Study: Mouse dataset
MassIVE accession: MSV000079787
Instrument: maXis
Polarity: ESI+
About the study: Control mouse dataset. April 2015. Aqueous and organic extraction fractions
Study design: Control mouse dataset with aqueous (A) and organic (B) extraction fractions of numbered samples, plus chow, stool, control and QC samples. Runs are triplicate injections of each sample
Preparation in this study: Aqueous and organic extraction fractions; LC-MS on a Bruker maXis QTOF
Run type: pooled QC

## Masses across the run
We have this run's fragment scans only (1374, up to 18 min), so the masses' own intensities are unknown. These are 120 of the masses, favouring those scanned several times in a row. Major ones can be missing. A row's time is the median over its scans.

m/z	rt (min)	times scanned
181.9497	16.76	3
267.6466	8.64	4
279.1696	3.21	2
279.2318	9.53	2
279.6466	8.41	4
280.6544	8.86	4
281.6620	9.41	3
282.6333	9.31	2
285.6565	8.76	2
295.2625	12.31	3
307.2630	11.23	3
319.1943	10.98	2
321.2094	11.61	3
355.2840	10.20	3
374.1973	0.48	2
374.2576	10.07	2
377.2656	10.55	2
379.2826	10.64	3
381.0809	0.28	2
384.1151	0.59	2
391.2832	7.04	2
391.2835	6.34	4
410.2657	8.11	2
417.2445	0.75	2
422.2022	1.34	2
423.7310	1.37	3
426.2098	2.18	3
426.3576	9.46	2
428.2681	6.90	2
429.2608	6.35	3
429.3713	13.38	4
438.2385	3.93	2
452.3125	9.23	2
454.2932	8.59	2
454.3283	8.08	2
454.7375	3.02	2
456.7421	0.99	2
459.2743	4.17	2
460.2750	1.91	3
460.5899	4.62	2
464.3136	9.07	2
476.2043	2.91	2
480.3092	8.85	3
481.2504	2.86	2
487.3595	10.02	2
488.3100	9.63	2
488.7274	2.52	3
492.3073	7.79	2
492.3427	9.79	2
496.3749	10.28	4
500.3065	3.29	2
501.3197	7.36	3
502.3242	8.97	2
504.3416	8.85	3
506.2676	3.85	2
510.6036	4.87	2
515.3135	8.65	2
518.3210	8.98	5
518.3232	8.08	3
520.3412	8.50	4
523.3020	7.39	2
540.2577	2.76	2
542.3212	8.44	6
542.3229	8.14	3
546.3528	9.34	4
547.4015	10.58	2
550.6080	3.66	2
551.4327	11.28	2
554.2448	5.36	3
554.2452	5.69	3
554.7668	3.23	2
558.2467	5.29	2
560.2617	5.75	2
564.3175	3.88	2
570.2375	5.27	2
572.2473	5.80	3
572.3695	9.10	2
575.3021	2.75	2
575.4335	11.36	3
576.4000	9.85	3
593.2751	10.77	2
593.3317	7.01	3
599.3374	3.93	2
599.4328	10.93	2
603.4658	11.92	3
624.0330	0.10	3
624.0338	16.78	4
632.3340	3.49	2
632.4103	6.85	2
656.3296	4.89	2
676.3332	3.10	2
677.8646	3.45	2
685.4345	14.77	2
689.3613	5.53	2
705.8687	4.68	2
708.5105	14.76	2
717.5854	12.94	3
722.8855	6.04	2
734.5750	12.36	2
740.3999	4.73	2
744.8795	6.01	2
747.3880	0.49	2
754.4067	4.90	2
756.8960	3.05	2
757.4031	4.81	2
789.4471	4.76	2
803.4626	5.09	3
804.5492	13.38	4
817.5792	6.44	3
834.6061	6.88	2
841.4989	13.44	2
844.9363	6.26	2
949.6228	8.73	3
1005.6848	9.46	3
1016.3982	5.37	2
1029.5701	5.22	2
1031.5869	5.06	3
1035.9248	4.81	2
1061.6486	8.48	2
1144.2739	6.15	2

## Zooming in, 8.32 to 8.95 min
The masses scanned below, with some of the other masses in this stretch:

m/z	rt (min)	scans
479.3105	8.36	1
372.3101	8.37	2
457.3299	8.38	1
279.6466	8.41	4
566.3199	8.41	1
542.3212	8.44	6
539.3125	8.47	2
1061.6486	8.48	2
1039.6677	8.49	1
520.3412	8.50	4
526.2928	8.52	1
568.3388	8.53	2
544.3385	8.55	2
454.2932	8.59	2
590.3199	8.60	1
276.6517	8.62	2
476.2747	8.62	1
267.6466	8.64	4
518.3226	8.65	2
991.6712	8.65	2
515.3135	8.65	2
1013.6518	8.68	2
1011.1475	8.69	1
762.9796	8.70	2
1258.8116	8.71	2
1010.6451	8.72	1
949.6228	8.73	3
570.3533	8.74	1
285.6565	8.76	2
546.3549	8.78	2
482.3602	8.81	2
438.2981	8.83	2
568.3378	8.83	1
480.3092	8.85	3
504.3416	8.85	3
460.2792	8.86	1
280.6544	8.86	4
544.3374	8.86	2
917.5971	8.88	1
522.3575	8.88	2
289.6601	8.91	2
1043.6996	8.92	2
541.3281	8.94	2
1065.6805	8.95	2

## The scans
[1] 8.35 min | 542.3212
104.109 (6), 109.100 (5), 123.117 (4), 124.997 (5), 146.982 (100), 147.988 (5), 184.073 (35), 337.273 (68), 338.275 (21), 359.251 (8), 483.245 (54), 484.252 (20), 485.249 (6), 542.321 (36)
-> Ion C26H50NNaO7P+, likely [M+Na]+ of C26H50NO7P; structure open.
Peak formulas, by exact mass: 542.321 C26H50NNaO7P+ precursor; 483.245 C23H41NaO7P+; 146.982 C2H5NaO4P+; 123.117 C9H15+; 109.100 C8H13+

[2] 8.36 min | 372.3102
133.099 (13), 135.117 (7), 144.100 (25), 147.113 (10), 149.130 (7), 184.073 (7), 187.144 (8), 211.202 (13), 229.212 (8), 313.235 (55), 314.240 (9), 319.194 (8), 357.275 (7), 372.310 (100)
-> Composition C21H42NO4+; not identified further.

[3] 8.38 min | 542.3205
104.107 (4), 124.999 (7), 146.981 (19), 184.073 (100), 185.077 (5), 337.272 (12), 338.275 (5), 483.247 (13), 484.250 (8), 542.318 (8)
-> Ion formula probably C26H50NNaO7P+.
Peak formulas, by exact mass: 542.318 C26H50NNaO7P+ precursor; 483.247 C23H41NaO7P+; 146.981 C2H5NaO4P+; 104.107 C5H14NO+

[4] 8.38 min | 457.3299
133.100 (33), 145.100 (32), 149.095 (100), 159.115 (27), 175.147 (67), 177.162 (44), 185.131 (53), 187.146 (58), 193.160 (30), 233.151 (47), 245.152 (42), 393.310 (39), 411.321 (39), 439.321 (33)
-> Ion C29H45O4+, likely [M+H]+ of C29H44O4; structure open.

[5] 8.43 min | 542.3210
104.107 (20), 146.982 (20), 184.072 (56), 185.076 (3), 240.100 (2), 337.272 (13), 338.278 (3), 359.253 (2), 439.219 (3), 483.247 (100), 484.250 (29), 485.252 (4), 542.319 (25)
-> Probably LPC 18:2, C26H50NO7P, as [M+Na]+.
Peak formulas, by exact mass: 542.319 C26H50NNaO7P+ precursor; 483.247 C23H41NaO7P+; 146.982 C2H5NaO4P+; 104.107 C5H14NO+

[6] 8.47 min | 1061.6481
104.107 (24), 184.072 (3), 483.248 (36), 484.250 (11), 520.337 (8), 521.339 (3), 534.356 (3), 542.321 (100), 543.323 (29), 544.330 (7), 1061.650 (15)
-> Appears at about the same time as scan 5, and together they fit one molecule, C26H50NO7P, as [M+Na]+ there and [2M+Na]+ here. The ion is then C52H100N2NaO14P2+.

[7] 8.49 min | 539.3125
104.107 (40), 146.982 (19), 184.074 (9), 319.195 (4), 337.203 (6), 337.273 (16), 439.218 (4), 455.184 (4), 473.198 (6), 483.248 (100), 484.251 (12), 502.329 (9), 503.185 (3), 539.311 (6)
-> Precursor loses C4H8 to 483.248. Low-mass fragments fit 104.107 C5H14NO+. No confident formula. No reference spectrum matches.

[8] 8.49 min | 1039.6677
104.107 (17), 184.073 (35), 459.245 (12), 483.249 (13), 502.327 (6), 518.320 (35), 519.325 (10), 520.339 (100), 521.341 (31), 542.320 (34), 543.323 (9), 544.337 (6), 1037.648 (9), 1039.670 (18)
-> Appears at about the same time as scan 5, and together they fit one molecule, C26H50NO7P, as [M+Na]+ there and [2M+H]+ here. The ion is then C52H101N2O14P2+.

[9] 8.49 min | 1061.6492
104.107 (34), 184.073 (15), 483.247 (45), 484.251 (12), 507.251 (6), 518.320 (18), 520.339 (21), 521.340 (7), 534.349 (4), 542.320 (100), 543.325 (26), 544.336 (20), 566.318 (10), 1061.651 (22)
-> Appears at about the same time as scan 5, and the two masses fit one molecule, C26H50NO7P, as [M+Na]+ there and [2M+Na]+ here. That would make the ion C52H100N2NaO14P2+.

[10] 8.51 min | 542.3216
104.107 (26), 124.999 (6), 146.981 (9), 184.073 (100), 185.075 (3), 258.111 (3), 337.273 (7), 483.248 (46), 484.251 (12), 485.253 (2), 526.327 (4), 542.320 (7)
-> Ion formula probably C26H50NNaO7P+.
Peak formulas, by exact mass: 542.320 C26H50NNaO7P+ precursor; 483.248 C23H41NaO7P+; 146.981 C2H5NaO4P+; 104.107 C5H14NO+

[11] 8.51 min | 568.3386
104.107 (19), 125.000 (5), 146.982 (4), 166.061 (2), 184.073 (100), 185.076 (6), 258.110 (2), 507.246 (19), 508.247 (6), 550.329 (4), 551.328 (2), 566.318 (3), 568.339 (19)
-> Probably LPC 22:6, C30H50NO7P, as [M+H]+.
Peak formulas, by exact mass: 568.339 C30H51NO7P+ precursor; 550.329 C30H49NO6P+; 184.073 C5H15NO4P+; 125.000 C2H6O4P+; 104.107 C5H14NO+

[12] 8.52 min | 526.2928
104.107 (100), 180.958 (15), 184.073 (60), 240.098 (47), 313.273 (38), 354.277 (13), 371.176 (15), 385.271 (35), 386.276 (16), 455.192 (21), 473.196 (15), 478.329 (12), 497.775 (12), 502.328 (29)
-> Composition C27H45NO7P+; not identified further. A better scan would help confirm this.
Peak formulas, by exact mass: 313.273 C19H37O3+; 240.098 C8H19NO5P+; 184.073 C5H15NO4P+; 104.107 C5H14NO+

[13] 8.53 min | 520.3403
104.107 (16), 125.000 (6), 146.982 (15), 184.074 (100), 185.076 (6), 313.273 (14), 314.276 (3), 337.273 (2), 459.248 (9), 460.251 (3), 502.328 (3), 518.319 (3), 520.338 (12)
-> Appears at about the same time as scan 5, and together they fit one molecule, C26H50NO7P, as [M+Na]+ there and [M+H]+ here. A weak lead: LPC 18:2, C26H50NO7P, [M+H]+.
Peak formulas, by exact mass: 520.338 C26H51NO7P+ precursor; 313.273 C19H37O3+; 184.074 C5H15NO4P+; 125.000 C2H6O4P+; 104.107 C5H14NO+

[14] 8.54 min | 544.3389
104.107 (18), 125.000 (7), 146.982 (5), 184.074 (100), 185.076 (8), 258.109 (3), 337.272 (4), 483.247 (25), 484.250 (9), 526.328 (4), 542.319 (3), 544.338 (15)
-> Probably LPC 20:4, C28H50NO7P, as [M+H]+.
Peak formulas, by exact mass: 544.338 C28H51NO7P+ precursor; 526.328 C28H49NO6P+; 337.272 C21H37O3+; 184.074 C5H15NO4P+; 125.000 C2H6O4P+; 104.107 C5H14NO+

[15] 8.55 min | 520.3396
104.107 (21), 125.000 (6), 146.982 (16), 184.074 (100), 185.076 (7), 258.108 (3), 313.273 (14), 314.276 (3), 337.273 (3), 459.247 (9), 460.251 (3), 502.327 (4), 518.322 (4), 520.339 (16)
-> Appears at about the same time as scan 5, and the two masses fit one molecule, C26H50NO7P, as [M+Na]+ there and [M+H]+ here. A weak lead: LPC 18:2, C26H50NO7P, [M+H]+.
Peak formulas, by exact mass: 520.339 C26H51NO7P+ precursor; 313.273 C19H37O3+; 184.074 C5H15NO4P+; 125.000 C2H6O4P+; 104.107 C5H14NO+

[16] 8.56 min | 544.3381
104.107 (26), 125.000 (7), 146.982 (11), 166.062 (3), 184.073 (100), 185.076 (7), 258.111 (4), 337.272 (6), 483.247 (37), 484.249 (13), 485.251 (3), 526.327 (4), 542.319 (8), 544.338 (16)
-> Probably LPC 20:4, C28H50NO7P, as [M+H]+.
Peak formulas, by exact mass: 544.338 C28H51NO7P+ precursor; 337.272 C21H37O3+; 184.073 C5H15NO4P+; 125.000 C2H6O4P+; 104.107 C5H14NO+

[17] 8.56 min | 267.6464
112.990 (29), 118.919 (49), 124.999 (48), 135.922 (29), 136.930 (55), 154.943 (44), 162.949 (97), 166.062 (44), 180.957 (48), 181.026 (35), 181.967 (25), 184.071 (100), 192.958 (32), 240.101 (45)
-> Likely inorganic or metal-containing ion. A better scan would help confirm this.

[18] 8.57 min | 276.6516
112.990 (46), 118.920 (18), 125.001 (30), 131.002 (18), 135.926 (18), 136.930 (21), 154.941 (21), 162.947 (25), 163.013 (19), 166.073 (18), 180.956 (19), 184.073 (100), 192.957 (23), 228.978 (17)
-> No confident formula. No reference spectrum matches.

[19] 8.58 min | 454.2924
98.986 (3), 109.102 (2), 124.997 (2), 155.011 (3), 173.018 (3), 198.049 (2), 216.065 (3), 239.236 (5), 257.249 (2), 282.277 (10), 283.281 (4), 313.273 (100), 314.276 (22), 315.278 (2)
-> Fragments are those of a lysophosphatidylethanolamine. Mass fits LPE 16:0, C21H44NO7P, as [M+H]+.
Peak formulas, by exact mass: 313.273 C19H37O3+; 282.277 C18H36NO+; 239.236 C16H31O+

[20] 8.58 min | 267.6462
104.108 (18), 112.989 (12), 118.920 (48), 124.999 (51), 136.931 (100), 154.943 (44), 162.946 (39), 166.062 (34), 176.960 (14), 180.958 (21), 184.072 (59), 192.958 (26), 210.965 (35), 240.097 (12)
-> Likely inorganic or metal-containing ion.

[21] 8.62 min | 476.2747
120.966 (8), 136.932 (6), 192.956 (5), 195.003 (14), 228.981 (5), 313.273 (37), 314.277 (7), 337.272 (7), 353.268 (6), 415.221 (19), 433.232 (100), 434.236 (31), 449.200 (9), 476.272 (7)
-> Elutes with scan 19, and together they fit one molecule, C21H44NO7P, as [M+H]+ there and [M+Na]+ here. A weak lead: LPE 16:0, C21H44NO7P, [M+Na]+.
Peak formulas, by exact mass: 476.272 C21H44NNaO7P+ precursor; 433.232 C19H39NaO7P+; 415.221 C19H37NaO6P+; 353.268 C19H38NaO4+; 337.272 C19H38NaO3+; 313.273 C19H37O3+; 195.003 C3H9NaO6P+

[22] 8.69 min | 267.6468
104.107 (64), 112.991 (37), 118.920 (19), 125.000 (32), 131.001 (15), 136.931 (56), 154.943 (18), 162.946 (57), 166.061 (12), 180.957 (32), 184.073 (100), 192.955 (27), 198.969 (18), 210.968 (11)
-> Likely inorganic or metal-containing ion. A better scan would help confirm this.

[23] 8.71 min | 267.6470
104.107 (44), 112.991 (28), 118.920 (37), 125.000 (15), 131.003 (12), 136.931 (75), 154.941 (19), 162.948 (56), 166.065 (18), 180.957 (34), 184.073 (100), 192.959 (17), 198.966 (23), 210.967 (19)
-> Likely inorganic or metal-containing ion. A better scan would help confirm this.

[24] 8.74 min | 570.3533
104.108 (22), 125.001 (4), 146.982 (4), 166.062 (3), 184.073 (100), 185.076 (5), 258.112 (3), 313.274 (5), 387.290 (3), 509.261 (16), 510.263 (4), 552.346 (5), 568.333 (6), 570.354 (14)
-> Probably LPC 22:5, C30H52NO7P, as [M+H]+.
Peak formulas, by exact mass: 570.354 C30H53NO7P+ precursor; 552.346 C30H51NO6P+; 313.274 C19H37O3+; 184.073 C5H15NO4P+; 104.108 C5H14NO+

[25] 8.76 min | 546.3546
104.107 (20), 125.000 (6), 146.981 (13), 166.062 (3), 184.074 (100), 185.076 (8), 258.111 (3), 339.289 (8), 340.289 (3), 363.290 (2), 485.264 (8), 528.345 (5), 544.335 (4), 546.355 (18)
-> Probably LPC 20:3, C28H52NO7P, as [M+H]+.
Peak formulas, by exact mass: 546.355 C28H53NO7P+ precursor; 528.345 C28H51NO6P+; 339.289 C21H39O3+; 184.074 C5H15NO4P+; 125.000 C2H6O4P+; 104.107 C5H14NO+

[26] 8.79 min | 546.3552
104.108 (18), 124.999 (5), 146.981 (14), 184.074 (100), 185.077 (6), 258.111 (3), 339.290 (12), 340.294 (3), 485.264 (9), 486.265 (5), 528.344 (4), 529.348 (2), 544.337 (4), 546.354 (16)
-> Probably LPC 20:3, C28H52NO7P, as [M+H]+.
Peak formulas, by exact mass: 546.354 C28H53NO7P+ precursor; 339.290 C21H39O3+; 184.074 C5H15NO4P+; 124.999 C2H6O4P+; 104.108 C5H14NO+

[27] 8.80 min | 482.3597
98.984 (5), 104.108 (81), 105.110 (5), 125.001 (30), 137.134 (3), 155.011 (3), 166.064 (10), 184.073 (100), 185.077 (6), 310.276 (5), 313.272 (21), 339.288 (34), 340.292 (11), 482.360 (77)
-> Probably LPC O-16:0, C24H52NO6P, as [M+H]+.
Peak formulas, by exact mass: 482.360 C24H53NO6P+ precursor; 339.288 C21H39O3+; 313.272 C19H37O3+; 184.073 C5H15NO4P+; 125.001 C2H6O4P+; 104.108 C5H14NO+; 98.984 H4O4P+

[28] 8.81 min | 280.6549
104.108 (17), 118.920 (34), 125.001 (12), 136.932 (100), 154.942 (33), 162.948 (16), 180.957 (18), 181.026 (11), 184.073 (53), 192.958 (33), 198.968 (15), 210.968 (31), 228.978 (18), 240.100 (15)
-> Likely inorganic or metal-containing ion.

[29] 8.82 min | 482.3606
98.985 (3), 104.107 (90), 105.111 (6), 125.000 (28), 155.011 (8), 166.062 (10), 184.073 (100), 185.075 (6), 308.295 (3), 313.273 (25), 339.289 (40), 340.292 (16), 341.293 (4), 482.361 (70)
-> Probably LPC O-16:0, C24H52NO6P, as [M+H]+.
Peak formulas, by exact mass: 482.361 C24H53NO6P+ precursor; 339.289 C21H39O3+; 313.273 C19H37O3+; 184.073 C5H15NO4P+; 166.062 C5H13NO3P+; 155.011 C3H8O5P+; 125.000 C2H6O4P+; 104.107 C5H14NO+

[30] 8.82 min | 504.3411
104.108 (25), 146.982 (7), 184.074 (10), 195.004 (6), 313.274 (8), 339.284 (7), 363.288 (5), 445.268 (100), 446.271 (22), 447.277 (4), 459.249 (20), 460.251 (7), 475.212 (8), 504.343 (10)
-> Comes out with scan 27, and together they fit one molecule, C24H52NO6P, as [M+H]+ there and [M+Na]+ here. The ion is then C24H52NNaO6P+.
Peak formulas, by exact mass: 504.343 C24H52NNaO6P+ precursor; 445.268 C21H43NaO6P+; 313.274 C19H37O3+; 146.982 C2H5NaO4P+; 104.108 C5H14NO+

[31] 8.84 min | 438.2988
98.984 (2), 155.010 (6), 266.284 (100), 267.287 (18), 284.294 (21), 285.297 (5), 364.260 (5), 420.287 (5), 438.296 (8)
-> C21H44NO6P, seen as [M+H]+: LPE O-16:1.
Peak formulas, by exact mass: 438.296 C21H45NO6P+ precursor; 420.287 C21H43NO5P+; 364.260 C18H39NO4P+; 284.294 C18H38NO+; 266.284 C18H36N+; 155.010 C3H8O5P+; 98.984 H4O4P+

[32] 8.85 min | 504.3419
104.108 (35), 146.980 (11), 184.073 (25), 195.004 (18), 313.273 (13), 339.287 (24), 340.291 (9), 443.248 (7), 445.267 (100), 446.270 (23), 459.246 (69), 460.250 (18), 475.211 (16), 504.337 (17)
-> Elutes with scan 27, and together they fit one molecule, C24H52NO6P, as [M+H]+ there and [M+Na]+ here. A weak lead: LPC O-16:0, C24H52NO6P, [M+Na]+. A better scan would help confirm this.
Peak formulas, by exact mass: 504.337 C24H52NNaO6P+ precursor; 445.267 C21H43NaO6P+; 313.273 C19H37O3+; 104.108 C5H14NO+

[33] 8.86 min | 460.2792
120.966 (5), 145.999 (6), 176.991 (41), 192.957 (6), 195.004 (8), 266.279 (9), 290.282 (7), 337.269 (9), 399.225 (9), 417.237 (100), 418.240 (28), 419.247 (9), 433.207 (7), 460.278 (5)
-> Appears at about the same time as scan 31, and the two masses fit one molecule, C21H44NO6P, as [M+H]+ there and [M+Na]+ here. A weak lead: LPE O-16:1, C21H44NO6P, [M+Na]+.
Peak formulas, by exact mass: 460.278 C21H44NNaO6P+ precursor; 417.237 C19H39NaO6P+; 399.225 C19H37NaO5P+; 337.269 C19H38NaO3+; 176.991 C3H7NaO5P+

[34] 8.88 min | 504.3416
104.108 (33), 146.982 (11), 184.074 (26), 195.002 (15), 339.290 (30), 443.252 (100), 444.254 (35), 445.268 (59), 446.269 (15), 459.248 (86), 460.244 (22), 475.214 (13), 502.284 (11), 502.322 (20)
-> Elutes with scan 27, and together they fit one molecule, C24H52NO6P, as [M+H]+ there and [M+Na]+ here. That would make the ion C24H52NNaO6P+.

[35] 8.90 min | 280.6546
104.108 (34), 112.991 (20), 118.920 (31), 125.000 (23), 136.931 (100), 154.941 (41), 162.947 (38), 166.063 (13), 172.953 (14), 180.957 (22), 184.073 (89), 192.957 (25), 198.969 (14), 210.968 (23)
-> Likely inorganic or metal-containing ion.

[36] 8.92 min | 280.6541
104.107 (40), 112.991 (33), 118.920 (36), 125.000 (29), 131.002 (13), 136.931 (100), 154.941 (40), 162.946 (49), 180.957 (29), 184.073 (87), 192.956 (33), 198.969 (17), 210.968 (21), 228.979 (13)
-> Likely inorganic or metal-containing ion.

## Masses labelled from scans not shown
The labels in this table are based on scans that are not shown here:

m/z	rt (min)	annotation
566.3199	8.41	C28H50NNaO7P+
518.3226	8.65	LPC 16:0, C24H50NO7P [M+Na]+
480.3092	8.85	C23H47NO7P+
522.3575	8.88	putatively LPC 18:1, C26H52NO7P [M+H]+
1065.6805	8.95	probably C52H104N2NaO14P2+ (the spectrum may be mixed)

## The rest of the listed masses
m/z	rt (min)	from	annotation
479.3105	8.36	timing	probably [M+Na]+ of the molecule that gives 457.3299 (C29H44O4)
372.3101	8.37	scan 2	probably C21H42NO4+
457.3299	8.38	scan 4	probably C29H44O4 [M+H]+
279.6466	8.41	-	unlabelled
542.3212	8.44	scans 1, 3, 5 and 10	likely LPC 18:2, C26H50NO7P [M+Na]+
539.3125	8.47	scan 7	unlabelled
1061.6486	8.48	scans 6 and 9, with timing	probably [2M+Na]+ of the molecule that gives 542.3212 (likely LPC 18:2)
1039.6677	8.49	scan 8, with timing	probably [2M+H]+ of the molecule that gives 542.3212 (likely LPC 18:2)
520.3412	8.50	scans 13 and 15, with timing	probably [M+H]+ of the molecule that gives 542.3212 (likely LPC 18:2)
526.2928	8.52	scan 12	probably C27H45NO7P+
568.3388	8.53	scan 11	likely LPC 22:6, C30H50NO7P [M+H]+
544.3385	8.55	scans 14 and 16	likely LPC 20:4, C28H50NO7P [M+H]+
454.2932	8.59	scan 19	LPE 16:0, C21H44NO7P [M+H]+
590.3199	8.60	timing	probably [M+Na]+ of the molecule that gives 568.3388 (likely LPC 22:6)
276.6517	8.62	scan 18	unlabelled
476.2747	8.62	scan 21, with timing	probably [M+Na]+ of the molecule that gives 454.2932 (LPE 16:0)
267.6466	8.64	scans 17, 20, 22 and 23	probably an inorganic or metal-containing ion
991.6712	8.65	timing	probably [2M+H]+ of the molecule that gives 518.3226 (LPC 16:0)
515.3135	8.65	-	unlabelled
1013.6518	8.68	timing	probably [2M+Na]+ of the molecule that gives 518.3226 (LPC 16:0)
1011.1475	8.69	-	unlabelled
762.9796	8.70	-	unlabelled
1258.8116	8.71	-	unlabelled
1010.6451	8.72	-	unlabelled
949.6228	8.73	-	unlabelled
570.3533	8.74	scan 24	likely LPC 22:5, C30H52NO7P [M+H]+
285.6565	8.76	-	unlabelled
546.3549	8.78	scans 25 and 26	likely LPC 20:3, C28H52NO7P [M+H]+
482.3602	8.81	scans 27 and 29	likely LPC O-16:0, C24H52NO6P [M+H]+
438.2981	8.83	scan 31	putatively LPE O-16:1, C21H44NO6P [M+H]+
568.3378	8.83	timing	probably [M+Na]+ of the molecule that gives 546.3549 (likely LPC 20:3)
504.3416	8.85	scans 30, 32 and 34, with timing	probably [M+Na]+ of the molecule that gives 482.3602 (likely LPC O-16:0)
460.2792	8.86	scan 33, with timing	probably [M+Na]+ of the molecule that gives 438.2981 (putatively LPE O-16:1)
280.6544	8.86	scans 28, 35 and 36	probably an inorganic or metal-containing ion
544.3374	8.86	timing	probably [M+Na]+ of the molecule that gives 522.3575 (putatively LPC 18:1)
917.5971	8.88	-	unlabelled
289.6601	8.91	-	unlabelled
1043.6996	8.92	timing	probably [2M+H]+ of the molecule that gives 522.3575 (putatively LPC 18:1)
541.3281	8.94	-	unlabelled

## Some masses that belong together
- At 8.38 min, 2 masses probably come from one molecule, C29H44O4: 457.3299 [M+H]+ and 479.3105 [M+Na]+.
- At 8.44 min, 4 masses probably come from one molecule, likely LPC 18:2 (C26H50NO7P): 542.3212 [M+Na]+, 520.3412 [M+H]+, 1039.6677 [2M+H]+ and 1061.6486 [2M+Na]+.
- At 8.53 min, 2 masses probably come from one molecule, likely LPC 22:6 (C30H50NO7P): 568.3388 [M+H]+ and 590.3199 [M+Na]+.
- At 8.59 min, 2 masses probably come from one molecule, LPE 16:0 (C21H44NO7P): 454.2932 [M+H]+ and 476.2747 [M+Na]+.
- At 8.65 min, 3 masses probably come from one molecule, LPC 16:0 (C24H50NO7P): 518.3226 [M+Na]+, 991.6712 [2M+H]+ and 1013.6518 [2M+Na]+.
- At 8.78 min, 2 masses probably come from one molecule, likely LPC 20:3 (C28H52NO7P): 546.3549 [M+H]+ and 568.3378 [M+Na]+.
- At 8.81 min, 2 masses probably come from one molecule, likely LPC O-16:0 (C24H52NO6P): 482.3602 [M+H]+ and 504.3416 [M+Na]+.
- At 8.83 min, 2 masses probably come from one molecule, putatively LPE O-16:1 (C21H44NO6P): 438.2981 [M+H]+ and 460.2792 [M+Na]+.
- At 8.88 min, 3 masses probably come from one molecule, putatively LPC 18:1 (C26H52NO7P): 522.3575 [M+H]+, 544.3374 [M+Na]+ and 1043.6996 [2M+H]+.